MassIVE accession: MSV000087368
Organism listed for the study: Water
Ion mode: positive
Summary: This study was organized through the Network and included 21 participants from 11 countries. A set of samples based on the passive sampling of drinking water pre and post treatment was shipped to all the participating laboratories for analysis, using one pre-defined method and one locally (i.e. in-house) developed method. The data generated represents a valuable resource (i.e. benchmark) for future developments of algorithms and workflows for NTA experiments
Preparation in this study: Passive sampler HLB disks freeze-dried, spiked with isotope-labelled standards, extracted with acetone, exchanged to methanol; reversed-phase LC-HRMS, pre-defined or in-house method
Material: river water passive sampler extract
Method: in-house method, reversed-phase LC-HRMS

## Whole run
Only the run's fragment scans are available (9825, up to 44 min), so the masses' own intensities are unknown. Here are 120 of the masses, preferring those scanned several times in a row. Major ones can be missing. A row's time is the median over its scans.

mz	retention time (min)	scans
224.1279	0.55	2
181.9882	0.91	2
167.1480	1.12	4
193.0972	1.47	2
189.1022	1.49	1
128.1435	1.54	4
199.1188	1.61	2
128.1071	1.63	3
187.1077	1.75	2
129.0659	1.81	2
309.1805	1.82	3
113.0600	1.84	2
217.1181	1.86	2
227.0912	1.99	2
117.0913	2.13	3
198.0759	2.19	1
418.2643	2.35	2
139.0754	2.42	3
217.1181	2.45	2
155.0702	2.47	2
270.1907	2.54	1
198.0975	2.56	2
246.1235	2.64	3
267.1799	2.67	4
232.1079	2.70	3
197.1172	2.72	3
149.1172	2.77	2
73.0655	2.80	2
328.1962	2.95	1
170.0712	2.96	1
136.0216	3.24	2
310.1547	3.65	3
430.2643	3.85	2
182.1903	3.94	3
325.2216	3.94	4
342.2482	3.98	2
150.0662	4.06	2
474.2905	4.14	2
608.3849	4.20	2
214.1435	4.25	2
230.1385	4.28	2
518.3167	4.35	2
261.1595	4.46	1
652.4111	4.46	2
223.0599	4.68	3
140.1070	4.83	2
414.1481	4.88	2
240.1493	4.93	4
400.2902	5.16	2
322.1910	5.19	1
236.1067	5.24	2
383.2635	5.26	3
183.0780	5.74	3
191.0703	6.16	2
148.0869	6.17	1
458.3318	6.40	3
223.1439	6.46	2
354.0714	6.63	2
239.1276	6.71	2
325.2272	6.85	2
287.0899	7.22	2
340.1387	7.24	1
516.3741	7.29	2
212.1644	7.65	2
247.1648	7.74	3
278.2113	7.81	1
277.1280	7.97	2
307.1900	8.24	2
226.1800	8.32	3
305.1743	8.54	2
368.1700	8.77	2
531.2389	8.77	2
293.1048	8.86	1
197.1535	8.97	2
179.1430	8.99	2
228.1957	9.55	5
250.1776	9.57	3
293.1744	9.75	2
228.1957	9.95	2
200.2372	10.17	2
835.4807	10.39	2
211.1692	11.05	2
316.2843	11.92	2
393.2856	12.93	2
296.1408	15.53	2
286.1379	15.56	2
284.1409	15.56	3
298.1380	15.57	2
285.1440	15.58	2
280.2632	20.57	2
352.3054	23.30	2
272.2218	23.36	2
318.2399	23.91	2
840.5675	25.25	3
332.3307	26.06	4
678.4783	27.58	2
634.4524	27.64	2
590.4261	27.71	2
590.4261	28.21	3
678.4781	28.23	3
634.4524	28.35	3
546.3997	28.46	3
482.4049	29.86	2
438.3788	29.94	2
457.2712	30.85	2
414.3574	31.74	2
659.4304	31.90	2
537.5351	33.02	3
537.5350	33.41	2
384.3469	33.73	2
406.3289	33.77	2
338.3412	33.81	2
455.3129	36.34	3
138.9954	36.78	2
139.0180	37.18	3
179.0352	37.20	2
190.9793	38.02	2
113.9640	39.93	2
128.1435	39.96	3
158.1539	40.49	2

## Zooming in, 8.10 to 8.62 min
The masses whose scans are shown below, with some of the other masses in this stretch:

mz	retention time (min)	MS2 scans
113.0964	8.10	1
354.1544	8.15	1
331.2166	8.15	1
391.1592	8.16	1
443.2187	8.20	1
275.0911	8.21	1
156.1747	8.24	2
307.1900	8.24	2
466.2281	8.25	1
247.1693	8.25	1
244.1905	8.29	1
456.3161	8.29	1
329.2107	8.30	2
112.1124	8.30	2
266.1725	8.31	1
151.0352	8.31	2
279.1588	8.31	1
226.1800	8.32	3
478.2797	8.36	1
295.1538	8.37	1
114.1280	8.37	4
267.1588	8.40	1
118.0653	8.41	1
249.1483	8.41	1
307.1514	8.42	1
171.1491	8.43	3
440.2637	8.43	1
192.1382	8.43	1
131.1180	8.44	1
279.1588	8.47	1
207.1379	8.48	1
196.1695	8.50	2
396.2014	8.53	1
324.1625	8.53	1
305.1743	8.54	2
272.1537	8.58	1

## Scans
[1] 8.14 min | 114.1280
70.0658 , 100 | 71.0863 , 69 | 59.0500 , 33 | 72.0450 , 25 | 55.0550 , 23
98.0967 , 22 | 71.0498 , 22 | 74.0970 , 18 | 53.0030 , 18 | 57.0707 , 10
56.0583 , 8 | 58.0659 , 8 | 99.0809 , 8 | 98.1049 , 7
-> Best ion formula, uncertain: C7H16N+. Confidence 0.67.
Assigned peaks:
98.0967 = C6H12N+ (CH4 lost)
74.0970 = C4H12N+ (C3H4 lost)
71.0863 = C5H11+ (C2H5N lost)
70.0658 = C4H8N+ (C3H8 lost)
58.0659 = C3H8N+ (C4H8 lost)
57.0707 = C4H9+ (C3H7N lost)
55.0550 = C4H7+ (C3H9N lost)

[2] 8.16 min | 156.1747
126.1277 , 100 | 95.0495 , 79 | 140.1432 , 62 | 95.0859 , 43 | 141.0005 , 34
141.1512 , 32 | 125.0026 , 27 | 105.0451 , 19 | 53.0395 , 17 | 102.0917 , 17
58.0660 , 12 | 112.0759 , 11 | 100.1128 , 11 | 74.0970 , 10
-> Best ion formula, uncertain: C10H22N+. Confidence 0.77.
Assigned peaks:
53.0395 = C4H5+

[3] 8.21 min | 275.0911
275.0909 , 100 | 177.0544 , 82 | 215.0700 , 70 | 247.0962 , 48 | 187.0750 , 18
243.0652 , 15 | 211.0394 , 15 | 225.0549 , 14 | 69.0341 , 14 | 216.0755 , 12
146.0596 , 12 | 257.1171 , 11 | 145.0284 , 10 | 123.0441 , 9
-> [M+H]+ of C15H14O5; a weak lead is 11-Hydroxyyangonin, COc1cc(C=Cc2ccc(OC)c(O)c2)oc(=O)c1 or something close to it. Confidence 0.51.
Candidates for C15H14O5 [M+H]+, with the chance of each:
11-Hydroxyyangonin, COc1cc(C=Cc2ccc(OC)c(O)c2)oc(=O)c1 0.11
11-Methoxynoryangonin, COc1cc(C=Cc2ccc(O)c(OC)c2)oc(=O)c1 0.11
not listed 0.78
Assigned peaks:
275.0909 = precursor
247.0962 = C14H15O4+ (CO lost)
243.0652 = C14H11O4+ (CH4O lost)
225.0549 = C14H9O3+
215.0700 = C13H11O3+ (C2H4O2 lost)
211.0394 = C13H7O3+
187.0750 = C12H11O2+ (C3H4O3 lost)
177.0544 = C10H9O3+ (C5H6O2 lost)
145.0284 = C9H5O2+
123.0441 = C7H7O2+
69.0341 = C4H5O+

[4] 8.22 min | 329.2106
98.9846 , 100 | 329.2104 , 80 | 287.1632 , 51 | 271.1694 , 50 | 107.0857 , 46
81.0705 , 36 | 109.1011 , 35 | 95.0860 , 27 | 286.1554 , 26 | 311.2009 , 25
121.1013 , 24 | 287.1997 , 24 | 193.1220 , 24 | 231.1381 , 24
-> Ion C21H29O3+, likely [M+H]+ of C21H28O3; structure open. Confidence 0.81.
Candidates for C21H28O3 [M+H]+, with the chance of each:
CCCCCc1cc(O)c2c(c1)OC(C)(C)C1=C2C(=O)C(C)CC1 0.08
CCCCCc1cc(O)c2c(c1)OC(C)(C)C1=C2CC(C)CC1=O 0.08
not listed 0.84
Assigned peaks:
329.2104 = precursor
311.2009 = C21H27O2+ (H2O lost)
287.1997 = C19H27O2+ (C2H2O lost)
287.1632 = C18H23O3+ (C3H6 lost)
286.1554 = C18H22O3+•
271.1694 = C18H23O2+ (C3H6O lost)
231.1381 = C15H19O2+ (C6H10O lost)
193.1220 = C12H17O2+
121.1013 = C9H13+
109.1011 = C8H13+
107.0857 = C8H11+
95.0860 = C7H11+
81.0705 = C6H9+

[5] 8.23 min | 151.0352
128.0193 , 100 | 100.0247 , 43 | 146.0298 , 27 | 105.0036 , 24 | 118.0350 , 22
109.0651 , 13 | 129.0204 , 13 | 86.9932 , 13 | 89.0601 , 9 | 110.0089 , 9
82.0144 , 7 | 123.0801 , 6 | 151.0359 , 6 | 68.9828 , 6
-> Reads as magnesium adduct ion (MgC5H7N2O2+). Confidence 0.79.

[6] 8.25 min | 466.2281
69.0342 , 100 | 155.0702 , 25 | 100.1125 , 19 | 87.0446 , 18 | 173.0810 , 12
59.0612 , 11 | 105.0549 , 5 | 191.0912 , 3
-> [M+NH4]+ of C20H32O11; best candidate, uncertain: CC(O)CC(=O)OC(C)CC(=O)OC(C)CC(=O)OC(C)CC(=O)OC(C)CC(=O)O. Confidence 0.65.
Candidates for C20H32O11 [M+NH4]+, with the chance of each:
CC(O)CC(=O)OC(C)CC(=O)OC(C)CC(=O)OC(C)CC(=O)OC(C)CC(=O)O 0.65
not listed 0.35
Assigned peaks:
173.0810 = C8H13O4+
155.0702 = C8H11O3+
105.0549 = C4H9O3+
87.0446 = C4H7O2+
69.0342 = C4H5O+

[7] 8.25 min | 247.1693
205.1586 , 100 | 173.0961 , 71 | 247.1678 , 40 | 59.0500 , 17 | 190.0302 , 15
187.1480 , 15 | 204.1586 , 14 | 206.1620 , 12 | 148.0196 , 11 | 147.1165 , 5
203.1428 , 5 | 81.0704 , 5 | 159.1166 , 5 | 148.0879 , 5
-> Ion formula C16H23O2+; adduct and structure open. Confidence 0.97.
Assigned peaks:
247.1678 = precursor
205.1586 = C14H21O+ (C2H2O lost)
203.1428 = C14H19O+ (C2H4O lost)
187.1480 = C14H19+ (C2H4O2 lost)
173.0961 = C12H13O+ (C4H10O lost)
159.1166 = C12H15+ (C4H8O2 lost)
147.1165 = C11H15+
81.0704 = C6H9+
59.0500 = C3H7O+

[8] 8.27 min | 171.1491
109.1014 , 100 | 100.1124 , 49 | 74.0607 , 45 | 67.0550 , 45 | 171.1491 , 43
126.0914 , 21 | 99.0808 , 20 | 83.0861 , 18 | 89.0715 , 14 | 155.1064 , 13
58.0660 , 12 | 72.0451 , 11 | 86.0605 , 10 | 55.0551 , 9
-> Ion C9H19N2O+, likely [M+H]+ of C9H18N2O; structure open. Confidence 0.85.
Assigned peaks:
171.1491 = precursor
126.0914 = C7H12NO+ (C2H7N lost)
109.1014 = C8H13+ (CH6N2O lost)
100.1124 = C6H14N+ (C3H5NO lost)
99.0808 = C6H11O+ (C3H8N2 lost)
89.0715 = C3H9N2O+ (C6H10 lost)
86.0605 = C4H8NO+ (C5H11N lost)
83.0861 = C6H11+ (C3H8N2O lost)
74.0607 = C3H8NO+ (C6H11N lost)
72.0451 = C3H6NO+ (C6H13N lost)
67.0550 = C5H7+
58.0660 = C3H8N+
55.0551 = C4H7+

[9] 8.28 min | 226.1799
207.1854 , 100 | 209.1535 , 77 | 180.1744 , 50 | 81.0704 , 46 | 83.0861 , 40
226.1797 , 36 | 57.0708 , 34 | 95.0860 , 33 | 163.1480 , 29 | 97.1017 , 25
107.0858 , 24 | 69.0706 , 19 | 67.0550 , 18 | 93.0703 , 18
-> Ion formula C13H24NO2+; adduct and structure open. Confidence 1.00.
Assigned peaks:
226.1797 = precursor
209.1535 = C13H21O2+ (NH3 lost)
180.1744 = C12H22N+ (CH2O2 lost)
163.1480 = C12H19+ (CH5NO2 lost)
107.0858 = C8H11+
97.1017 = C7H13+
95.0860 = C7H11+
93.0703 = C7H9+
83.0861 = C6H11+
81.0704 = C6H9+
69.0706 = C5H9+
67.0550 = C5H7+
57.0708 = C4H9+

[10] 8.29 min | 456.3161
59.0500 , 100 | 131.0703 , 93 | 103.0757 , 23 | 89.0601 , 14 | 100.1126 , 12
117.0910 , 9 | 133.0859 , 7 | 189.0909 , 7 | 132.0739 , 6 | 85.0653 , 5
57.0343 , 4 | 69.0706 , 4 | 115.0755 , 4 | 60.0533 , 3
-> Ion C21H46NO9+, likely [M+NH4]+ of C21H42O9; structure open. Confidence 0.95.
Candidates for C21H42O9 [M+NH4]+, with the chance of each:
CC(O)COC(C)COC(C)COC(C)COC(C)COC(C)COC(C)C(=O)O (in silico) 0.15
CC(O)COC(C)COC(C)COC(C)COC(C)COC(C)COCCC(=O)O 0.05
not listed 0.80
Assigned peaks:
189.0909 = C12H13O2+
133.0859 = C6H13O3+
131.0703 = C6H11O3+
117.0910 = C6H13O2+
103.0757 = C5H11O2+
89.0601 = C4H9O2+
85.0653 = C5H9O+
59.0500 = C3H7O+

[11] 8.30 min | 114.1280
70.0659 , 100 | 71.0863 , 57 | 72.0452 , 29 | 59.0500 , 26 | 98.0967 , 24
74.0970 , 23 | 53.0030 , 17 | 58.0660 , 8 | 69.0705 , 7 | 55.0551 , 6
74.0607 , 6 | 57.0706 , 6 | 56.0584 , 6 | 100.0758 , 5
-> Best ion formula, uncertain: C7H16N+. Confidence 0.67.
Assigned peaks:
98.0967 = C6H12N+ (CH4 lost)
74.0970 = C4H12N+ (C3H4 lost)
71.0863 = C5H11+ (C2H5N lost)
70.0659 = C4H8N+ (C3H8 lost)
69.0705 = C5H9+ (C2H7N lost)
58.0660 = C3H8N+ (C4H8 lost)
57.0706 = C4H9+ (C3H7N lost)
55.0551 = C4H7+ (C3H9N lost)

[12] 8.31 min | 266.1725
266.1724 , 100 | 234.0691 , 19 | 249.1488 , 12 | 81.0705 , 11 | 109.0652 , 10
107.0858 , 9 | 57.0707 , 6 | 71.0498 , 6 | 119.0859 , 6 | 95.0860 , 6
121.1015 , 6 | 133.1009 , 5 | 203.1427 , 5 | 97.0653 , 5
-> Ion C13H25NNaO3+, likely [M+Na]+ of C13H25NO3; structure open. This ion alone may not settle the call. Confidence 0.92.
Assigned peaks:
266.1724 = precursor
133.1009 = C10H13+
121.1015 = C9H13+
119.0859 = C9H11+
109.0652 = C7H9O+
107.0858 = C8H11+
97.0653 = C6H9O+
95.0860 = C7H11+
81.0705 = C6H9+
71.0498 = C4H7O+
57.0707 = C4H9+

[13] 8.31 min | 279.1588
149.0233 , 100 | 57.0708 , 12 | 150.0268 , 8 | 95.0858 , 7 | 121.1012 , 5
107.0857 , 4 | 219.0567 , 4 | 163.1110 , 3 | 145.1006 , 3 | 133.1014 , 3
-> Ion C16H23O4+, likely [M+H]+ of C16H22O4; structure open. Confidence 0.96.
Assigned peaks:
149.0233 = C8H5O3+
121.1012 = C9H13+
107.0857 = C8H11+
95.0858 = C7H11+
57.0708 = C4H9+

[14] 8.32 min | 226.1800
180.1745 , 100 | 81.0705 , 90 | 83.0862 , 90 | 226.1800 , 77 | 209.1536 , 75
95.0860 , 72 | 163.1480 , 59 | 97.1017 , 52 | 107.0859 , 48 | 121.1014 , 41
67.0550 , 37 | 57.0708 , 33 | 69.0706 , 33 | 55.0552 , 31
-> Comes out with scan 12, and the two masses fit one molecule, C13H25NO3, as [M+Na]+ there and [M+H-H2O]+ here. So this ion is probably C13H24NO2+.
Assigned peaks:
226.1800 = precursor
209.1536 = C13H21O2+ (NH3 lost)
180.1745 = C12H22N+ (CH2O2 lost)
163.1480 = C12H19+ (CH5NO2 lost)
121.1014 = C9H13+
107.0859 = C8H11+
97.1017 = C7H13+
95.0860 = C7H11+
83.0862 = C6H11+
81.0705 = C6H9+
69.0706 = C5H9+
67.0550 = C5H7+
57.0708 = C4H9+
55.0552 = C4H7+

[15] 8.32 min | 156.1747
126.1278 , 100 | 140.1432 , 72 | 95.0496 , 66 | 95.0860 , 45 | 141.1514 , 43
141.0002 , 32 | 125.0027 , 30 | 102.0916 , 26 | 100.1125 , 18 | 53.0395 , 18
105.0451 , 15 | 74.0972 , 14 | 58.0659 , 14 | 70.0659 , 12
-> Best ion formula, uncertain: C10H22N+. Confidence 0.77.
Assigned peaks:
53.0395 = C4H5+

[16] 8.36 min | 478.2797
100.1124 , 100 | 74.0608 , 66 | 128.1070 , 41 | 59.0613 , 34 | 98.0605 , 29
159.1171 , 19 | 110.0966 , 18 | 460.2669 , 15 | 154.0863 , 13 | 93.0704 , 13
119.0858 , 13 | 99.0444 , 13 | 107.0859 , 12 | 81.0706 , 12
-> Ion formula C26H40NO7+; adduct and structure open. Confidence 1.00.
Assigned peaks:
159.1171 = C12H15+
154.0863 = C8H12NO2+
128.1070 = C7H14NO+
119.0858 = C9H11+
110.0966 = C7H12N+
107.0859 = C8H11+
100.1124 = C6H14N+
99.0444 = C5H7O2+
98.0605 = C5H8NO+
93.0704 = C7H9+
81.0706 = C6H9+
74.0608 = C3H8NO+

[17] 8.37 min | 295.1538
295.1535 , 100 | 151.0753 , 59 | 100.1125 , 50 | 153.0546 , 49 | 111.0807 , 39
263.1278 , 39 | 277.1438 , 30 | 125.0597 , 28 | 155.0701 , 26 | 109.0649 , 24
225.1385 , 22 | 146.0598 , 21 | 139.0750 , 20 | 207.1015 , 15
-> Ion formula C16H23O5+; adduct and structure open. Confidence 1.00.
Assigned peaks:
295.1535 = precursor
277.1438 = C16H21O4+ (H2O lost)
263.1278 = C15H19O4+ (CH4O lost)
207.1015 = C12H15O3+ (C4H8O2 lost)
155.0701 = C8H11O3+
153.0546 = C8H9O3+
151.0753 = C9H11O2+
139.0750 = C8H11O2+
125.0597 = C7H9O2+
111.0807 = C7H11O+
109.0649 = C7H9O+

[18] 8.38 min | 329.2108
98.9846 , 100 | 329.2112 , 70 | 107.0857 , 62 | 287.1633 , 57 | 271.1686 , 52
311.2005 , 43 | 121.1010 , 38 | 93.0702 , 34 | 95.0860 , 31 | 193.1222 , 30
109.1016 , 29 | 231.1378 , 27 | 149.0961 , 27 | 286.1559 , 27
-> Ion C21H29O3+, likely [M+H]+ of C21H28O3; structure open. Confidence 0.80.
Candidates for C21H28O3 [M+H]+, with the chance of each:
CCCCCc1cc(O)c2c(c1)OC(C)(C)C1=C2C(=O)C(C)CC1 0.08
CCCCCc1cc(O)c2c(c1)OC(C)(C)C1=C2CC(C)CC1=O 0.08
not listed 0.84
Assigned peaks:
329.2112 = precursor
311.2005 = C21H27O2+ (H2O lost)
287.1633 = C18H23O3+ (C3H6 lost)
286.1559 = C18H22O3+•
271.1686 = C18H23O2+ (C3H6O lost)
231.1378 = C15H19O2+ (C6H10O lost)
193.1222 = C12H17O2+
149.0961 = C10H13O+
121.1010 = C9H13+
109.1016 = C8H13+
107.0857 = C8H11+
95.0860 = C7H11+
93.0702 = C7H9+

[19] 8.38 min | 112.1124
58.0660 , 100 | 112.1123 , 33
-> Best ion formula, uncertain: C7H14N+. This spectrum alone may not be enough to confirm it. Confidence 0.57.
Candidates for C7H14N [M]+, with the chance of each:
1,1-dimethyl-3,6-dihydro-2H-pyridin-1-ium, C[N+]1(C)CC=CCC1 0.22
not listed 0.78
Assigned peaks:
112.1123 = precursor
58.0660 = C3H8N+ (C4H6 lost)

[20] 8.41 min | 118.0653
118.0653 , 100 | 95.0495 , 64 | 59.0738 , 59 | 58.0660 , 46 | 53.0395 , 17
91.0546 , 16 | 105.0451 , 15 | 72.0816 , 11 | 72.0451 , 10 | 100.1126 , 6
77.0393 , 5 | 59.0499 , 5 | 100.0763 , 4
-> Ion formula C8H8N+; adduct and structure open.

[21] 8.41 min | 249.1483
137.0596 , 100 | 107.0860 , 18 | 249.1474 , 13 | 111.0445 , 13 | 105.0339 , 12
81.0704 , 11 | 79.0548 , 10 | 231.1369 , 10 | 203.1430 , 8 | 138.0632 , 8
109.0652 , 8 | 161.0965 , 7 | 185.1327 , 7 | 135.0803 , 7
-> Ion formula C15H21O3+; adduct and structure open. Confidence 1.00.
Assigned peaks:
249.1474 = precursor
203.1430 = C14H19O+ (CH2O2 lost)
185.1327 = C14H17+ (CH2O2 + H2O lost)
161.0965 = C11H13O+ (C4H8O2 lost)
137.0596 = C8H9O2+
135.0803 = C9H11O+
111.0445 = C6H7O2+
109.0652 = C7H9O+
107.0860 = C8H11+
105.0339 = C7H5O+
81.0704 = C6H9+
79.0548 = C6H7+

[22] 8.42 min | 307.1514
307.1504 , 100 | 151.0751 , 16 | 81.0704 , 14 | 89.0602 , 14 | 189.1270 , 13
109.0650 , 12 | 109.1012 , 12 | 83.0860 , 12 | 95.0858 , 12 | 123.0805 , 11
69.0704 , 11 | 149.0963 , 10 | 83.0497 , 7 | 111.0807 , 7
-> Best ion formula, uncertain: C15H24NaO5+. Confidence 0.69.
Assigned peaks:
307.1504 = precursor
189.1270 = C13H17O+
151.0751 = C9H11O2+
149.0963 = C10H13O+
123.0805 = C8H11O+
111.0807 = C7H11O+
109.1012 = C8H13+
109.0650 = C7H9O+
95.0858 = C7H11+
89.0602 = C4H9O2+
83.0860 = C6H11+
83.0497 = C5H7O+
81.0704 = C6H9+
69.0704 = C5H9+

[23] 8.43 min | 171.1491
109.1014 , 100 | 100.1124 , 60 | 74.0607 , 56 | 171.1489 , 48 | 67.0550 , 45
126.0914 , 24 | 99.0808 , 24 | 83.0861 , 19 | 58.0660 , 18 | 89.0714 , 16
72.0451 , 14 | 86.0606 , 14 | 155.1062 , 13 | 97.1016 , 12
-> Ion C9H19N2O+, likely [M+H]+ of C9H18N2O; structure open. Confidence 0.85.
Assigned peaks:
171.1489 = precursor
126.0914 = C7H12NO+ (C2H7N lost)
109.1014 = C8H13+ (CH6N2O lost)
100.1124 = C6H14N+ (C3H5NO lost)
99.0808 = C6H11O+ (C3H8N2 lost)
97.1016 = C7H13+ (C2H6N2O lost)
89.0714 = C3H9N2O+ (C6H10 lost)
86.0606 = C4H8NO+ (C5H11N lost)
83.0861 = C6H11+ (C3H8N2O lost)
74.0607 = C3H8NO+ (C6H11N lost)
72.0451 = C3H6NO+ (C6H13N lost)
67.0550 = C5H7+
58.0660 = C3H8N+

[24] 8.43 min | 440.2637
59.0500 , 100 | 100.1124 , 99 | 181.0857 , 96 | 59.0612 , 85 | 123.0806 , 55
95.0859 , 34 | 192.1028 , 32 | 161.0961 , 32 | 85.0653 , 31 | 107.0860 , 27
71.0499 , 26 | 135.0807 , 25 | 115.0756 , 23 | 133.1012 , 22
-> Ion formula C23H38NO7+; adduct and structure open. Confidence 0.93.
Assigned peaks:
192.1028 = C11H14NO2+
181.0857 = C10H13O3+
161.0961 = C11H13O+
135.0807 = C9H11O+
133.1012 = C10H13+
123.0806 = C8H11O+
115.0756 = C6H11O2+
107.0860 = C8H11+
95.0859 = C7H11+
85.0653 = C5H9O+
71.0499 = C4H7O+
59.0500 = C3H7O+

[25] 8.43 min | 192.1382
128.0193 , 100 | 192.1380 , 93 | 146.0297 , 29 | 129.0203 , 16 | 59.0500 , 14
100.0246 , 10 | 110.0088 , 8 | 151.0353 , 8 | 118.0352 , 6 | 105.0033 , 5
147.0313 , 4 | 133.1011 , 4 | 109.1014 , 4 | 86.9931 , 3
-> Best ion formula, uncertain: C12H18NO+. This spectrum alone may not be enough to confirm it. Much of the strong signal is not assigned to this ion.

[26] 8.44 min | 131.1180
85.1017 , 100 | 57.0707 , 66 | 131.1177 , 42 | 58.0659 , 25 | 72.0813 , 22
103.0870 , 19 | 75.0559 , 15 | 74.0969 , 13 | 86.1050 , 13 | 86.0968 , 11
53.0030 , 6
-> Ion C6H15N2O+, likely [M+H]+ of C6H14N2O; structure open. Confidence 0.93.
Candidates for C6H14N2O [M+H]+, with the chance of each:
N-butyl-N-ethylnitrous amide, CCCCN(CC)N=O 0.31
not listed 0.69
Assigned peaks:
131.1177 = precursor
103.0870 = C4H11N2O+ (C2H4 lost)
86.0968 = C5H12N+ (CH3NO lost)
75.0559 = C2H7N2O+ (C4H8 lost)
74.0969 = C4H12N+ (C2H3NO lost)
72.0813 = C4H10N+ (C2H5NO lost)
58.0659 = C3H8N+ (C3H7NO lost)
57.0707 = C4H9+ (C2H6N2O lost)
53.0030 = C3HO+

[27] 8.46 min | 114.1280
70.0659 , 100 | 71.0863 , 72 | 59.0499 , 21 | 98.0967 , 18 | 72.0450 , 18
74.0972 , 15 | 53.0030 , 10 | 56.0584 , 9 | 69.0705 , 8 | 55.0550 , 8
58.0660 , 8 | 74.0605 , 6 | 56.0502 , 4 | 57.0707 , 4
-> Best ion formula, uncertain: C7H16N+. Confidence 0.67.
Assigned peaks:
98.0967 = C6H12N+ (CH4 lost)
74.0972 = C4H12N+ (C3H4 lost)
71.0863 = C5H11+ (C2H5N lost)
70.0659 = C4H8N+ (C3H8 lost)
69.0705 = C5H9+ (C2H7N lost)
58.0660 = C3H8N+ (C4H8 lost)
57.0707 = C4H9+ (C3H7N lost)
56.0502 = C3H6N+ (C4H10 lost)
55.0550 = C4H7+ (C3H9N lost)

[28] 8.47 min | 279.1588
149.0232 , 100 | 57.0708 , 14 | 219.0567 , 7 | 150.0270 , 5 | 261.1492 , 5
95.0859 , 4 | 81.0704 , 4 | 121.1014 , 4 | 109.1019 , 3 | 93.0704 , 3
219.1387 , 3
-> Ion C16H23O4+, likely [M+H]+ of C16H22O4; structure open. Confidence 0.96. Likely class: Benzene and substituted derivatives.
Assigned peaks:
261.1492 = C16H21O3+ (H2O lost)
149.0232 = C8H5O3+
95.0859 = C7H11+
81.0704 = C6H9+
57.0708 = C4H9+

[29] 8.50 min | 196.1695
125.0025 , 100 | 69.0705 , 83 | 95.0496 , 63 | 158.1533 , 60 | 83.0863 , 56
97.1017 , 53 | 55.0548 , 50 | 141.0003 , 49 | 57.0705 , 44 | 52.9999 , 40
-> Ion formula C12H22NO+; adduct and structure open. Confidence 1.00.
Assigned peaks:
158.1533 = C9H20NO+ (C3H2 lost)
97.1017 = C7H13+ (C5H9NO lost)
95.0496 = C6H7O+
83.0863 = C6H11+
69.0705 = C5H9+
57.0705 = C4H9+
55.0548 = C4H7+

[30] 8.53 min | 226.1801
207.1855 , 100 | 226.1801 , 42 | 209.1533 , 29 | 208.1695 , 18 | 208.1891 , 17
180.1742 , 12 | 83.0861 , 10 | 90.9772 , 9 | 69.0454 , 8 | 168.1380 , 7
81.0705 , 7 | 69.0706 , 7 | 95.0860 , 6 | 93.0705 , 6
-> This mass peaks at the same time as that of scan 12, and the two masses fit one molecule, C13H25NO3, as [M+Na]+ there and [M+H-H2O]+ here. That would make the ion C13H24NO2+.

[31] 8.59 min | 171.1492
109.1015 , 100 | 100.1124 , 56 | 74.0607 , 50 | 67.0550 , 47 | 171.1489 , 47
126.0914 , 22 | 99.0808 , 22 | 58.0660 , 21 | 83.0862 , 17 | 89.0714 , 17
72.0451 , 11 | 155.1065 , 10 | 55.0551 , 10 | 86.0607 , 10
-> Ion C9H19N2O+, likely [M+H]+ of C9H18N2O; structure open. Confidence 0.85.
Assigned peaks:
171.1489 = precursor
126.0914 = C7H12NO+ (C2H7N lost)
109.1015 = C8H13+ (CH6N2O lost)
100.1124 = C6H14N+ (C3H5NO lost)
99.0808 = C6H11O+ (C3H8N2 lost)
89.0714 = C3H9N2O+ (C6H10 lost)
86.0607 = C4H8NO+ (C5H11N lost)
83.0862 = C6H11+ (C3H8N2O lost)
74.0607 = C3H8NO+ (C6H11N lost)
72.0451 = C3H6NO+ (C6H13N lost)
67.0550 = C5H7+
58.0660 = C3H8N+
55.0551 = C4H7+

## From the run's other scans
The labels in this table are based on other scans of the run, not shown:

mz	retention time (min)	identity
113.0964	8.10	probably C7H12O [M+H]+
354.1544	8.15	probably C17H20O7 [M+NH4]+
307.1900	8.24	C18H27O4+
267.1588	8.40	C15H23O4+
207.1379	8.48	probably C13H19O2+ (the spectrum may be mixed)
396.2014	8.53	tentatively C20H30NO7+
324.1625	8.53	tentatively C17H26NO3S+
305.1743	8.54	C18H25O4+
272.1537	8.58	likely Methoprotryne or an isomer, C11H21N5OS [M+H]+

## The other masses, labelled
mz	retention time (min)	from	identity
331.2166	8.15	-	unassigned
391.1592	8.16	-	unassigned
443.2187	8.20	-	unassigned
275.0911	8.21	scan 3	tentatively 11-Hydroxyyangonin or an isomer, C15H14O5 [M+H]+
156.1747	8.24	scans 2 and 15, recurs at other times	tentatively C10H22N+ (perhaps background, or a peak's tail)
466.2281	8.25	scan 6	tentatively CC(O)CC(=O)OC(C)CC(=O)OC(C)CC(=O)OC(C)CC(=O)OC(C)CC(=O)O, C20H32O11 [M+NH4]+
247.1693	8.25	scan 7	C16H23O2+
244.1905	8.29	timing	probably [M+H]+ of the molecule that gives 266.1725 (C13H25NO3)
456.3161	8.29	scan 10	probably C21H42O9 [M+NH4]+
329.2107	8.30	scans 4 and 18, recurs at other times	probably C21H28O3 [M+H]+ (perhaps background, or a peak's tail)
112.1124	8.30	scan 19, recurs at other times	tentatively C7H14N+ (perhaps background, or a peak's tail)
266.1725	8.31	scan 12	probably C13H25NO3 [M+Na]+
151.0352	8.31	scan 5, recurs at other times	probably a magnesium adduct ion (perhaps background, or a peak's tail)
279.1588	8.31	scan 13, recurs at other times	probably C16H22O4 [M+H]+ (perhaps background, or a peak's tail)
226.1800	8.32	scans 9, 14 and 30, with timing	probably [M+H-H2O]+ of the molecule that gives 266.1725 (C13H25NO3)
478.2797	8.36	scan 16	C26H40NO7+
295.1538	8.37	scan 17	C16H23O5+
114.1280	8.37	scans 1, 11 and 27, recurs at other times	tentatively C7H16N+ (perhaps background, or a peak's tail)
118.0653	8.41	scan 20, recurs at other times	probably C8H8N+ (perhaps background, or a peak's tail)
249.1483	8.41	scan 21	C15H21O3+
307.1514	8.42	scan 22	tentatively C15H24NaO5+
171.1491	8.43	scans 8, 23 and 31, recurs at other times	probably C9H18N2O [M+H]+ (perhaps background, or a peak's tail)
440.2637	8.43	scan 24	C23H38NO7+
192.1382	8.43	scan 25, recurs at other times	tentatively C12H18NO+ (the spectrum may be mixed) (perhaps background, or a peak's tail)
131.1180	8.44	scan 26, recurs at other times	probably C6H14N2O [M+H]+ (perhaps background, or a peak's tail)
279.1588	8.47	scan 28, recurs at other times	probably C16H22O4 [M+H]+ (perhaps background, or a peak's tail)
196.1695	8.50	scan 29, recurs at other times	C12H22NO+ (perhaps background, or a peak's tail)

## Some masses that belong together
- At 8.31 min, 3 masses probably come from one molecule, C13H25NO3: 266.1725 [M+Na]+, 244.1905 [M+H]+ and 226.1800 [M+H-H2O]+.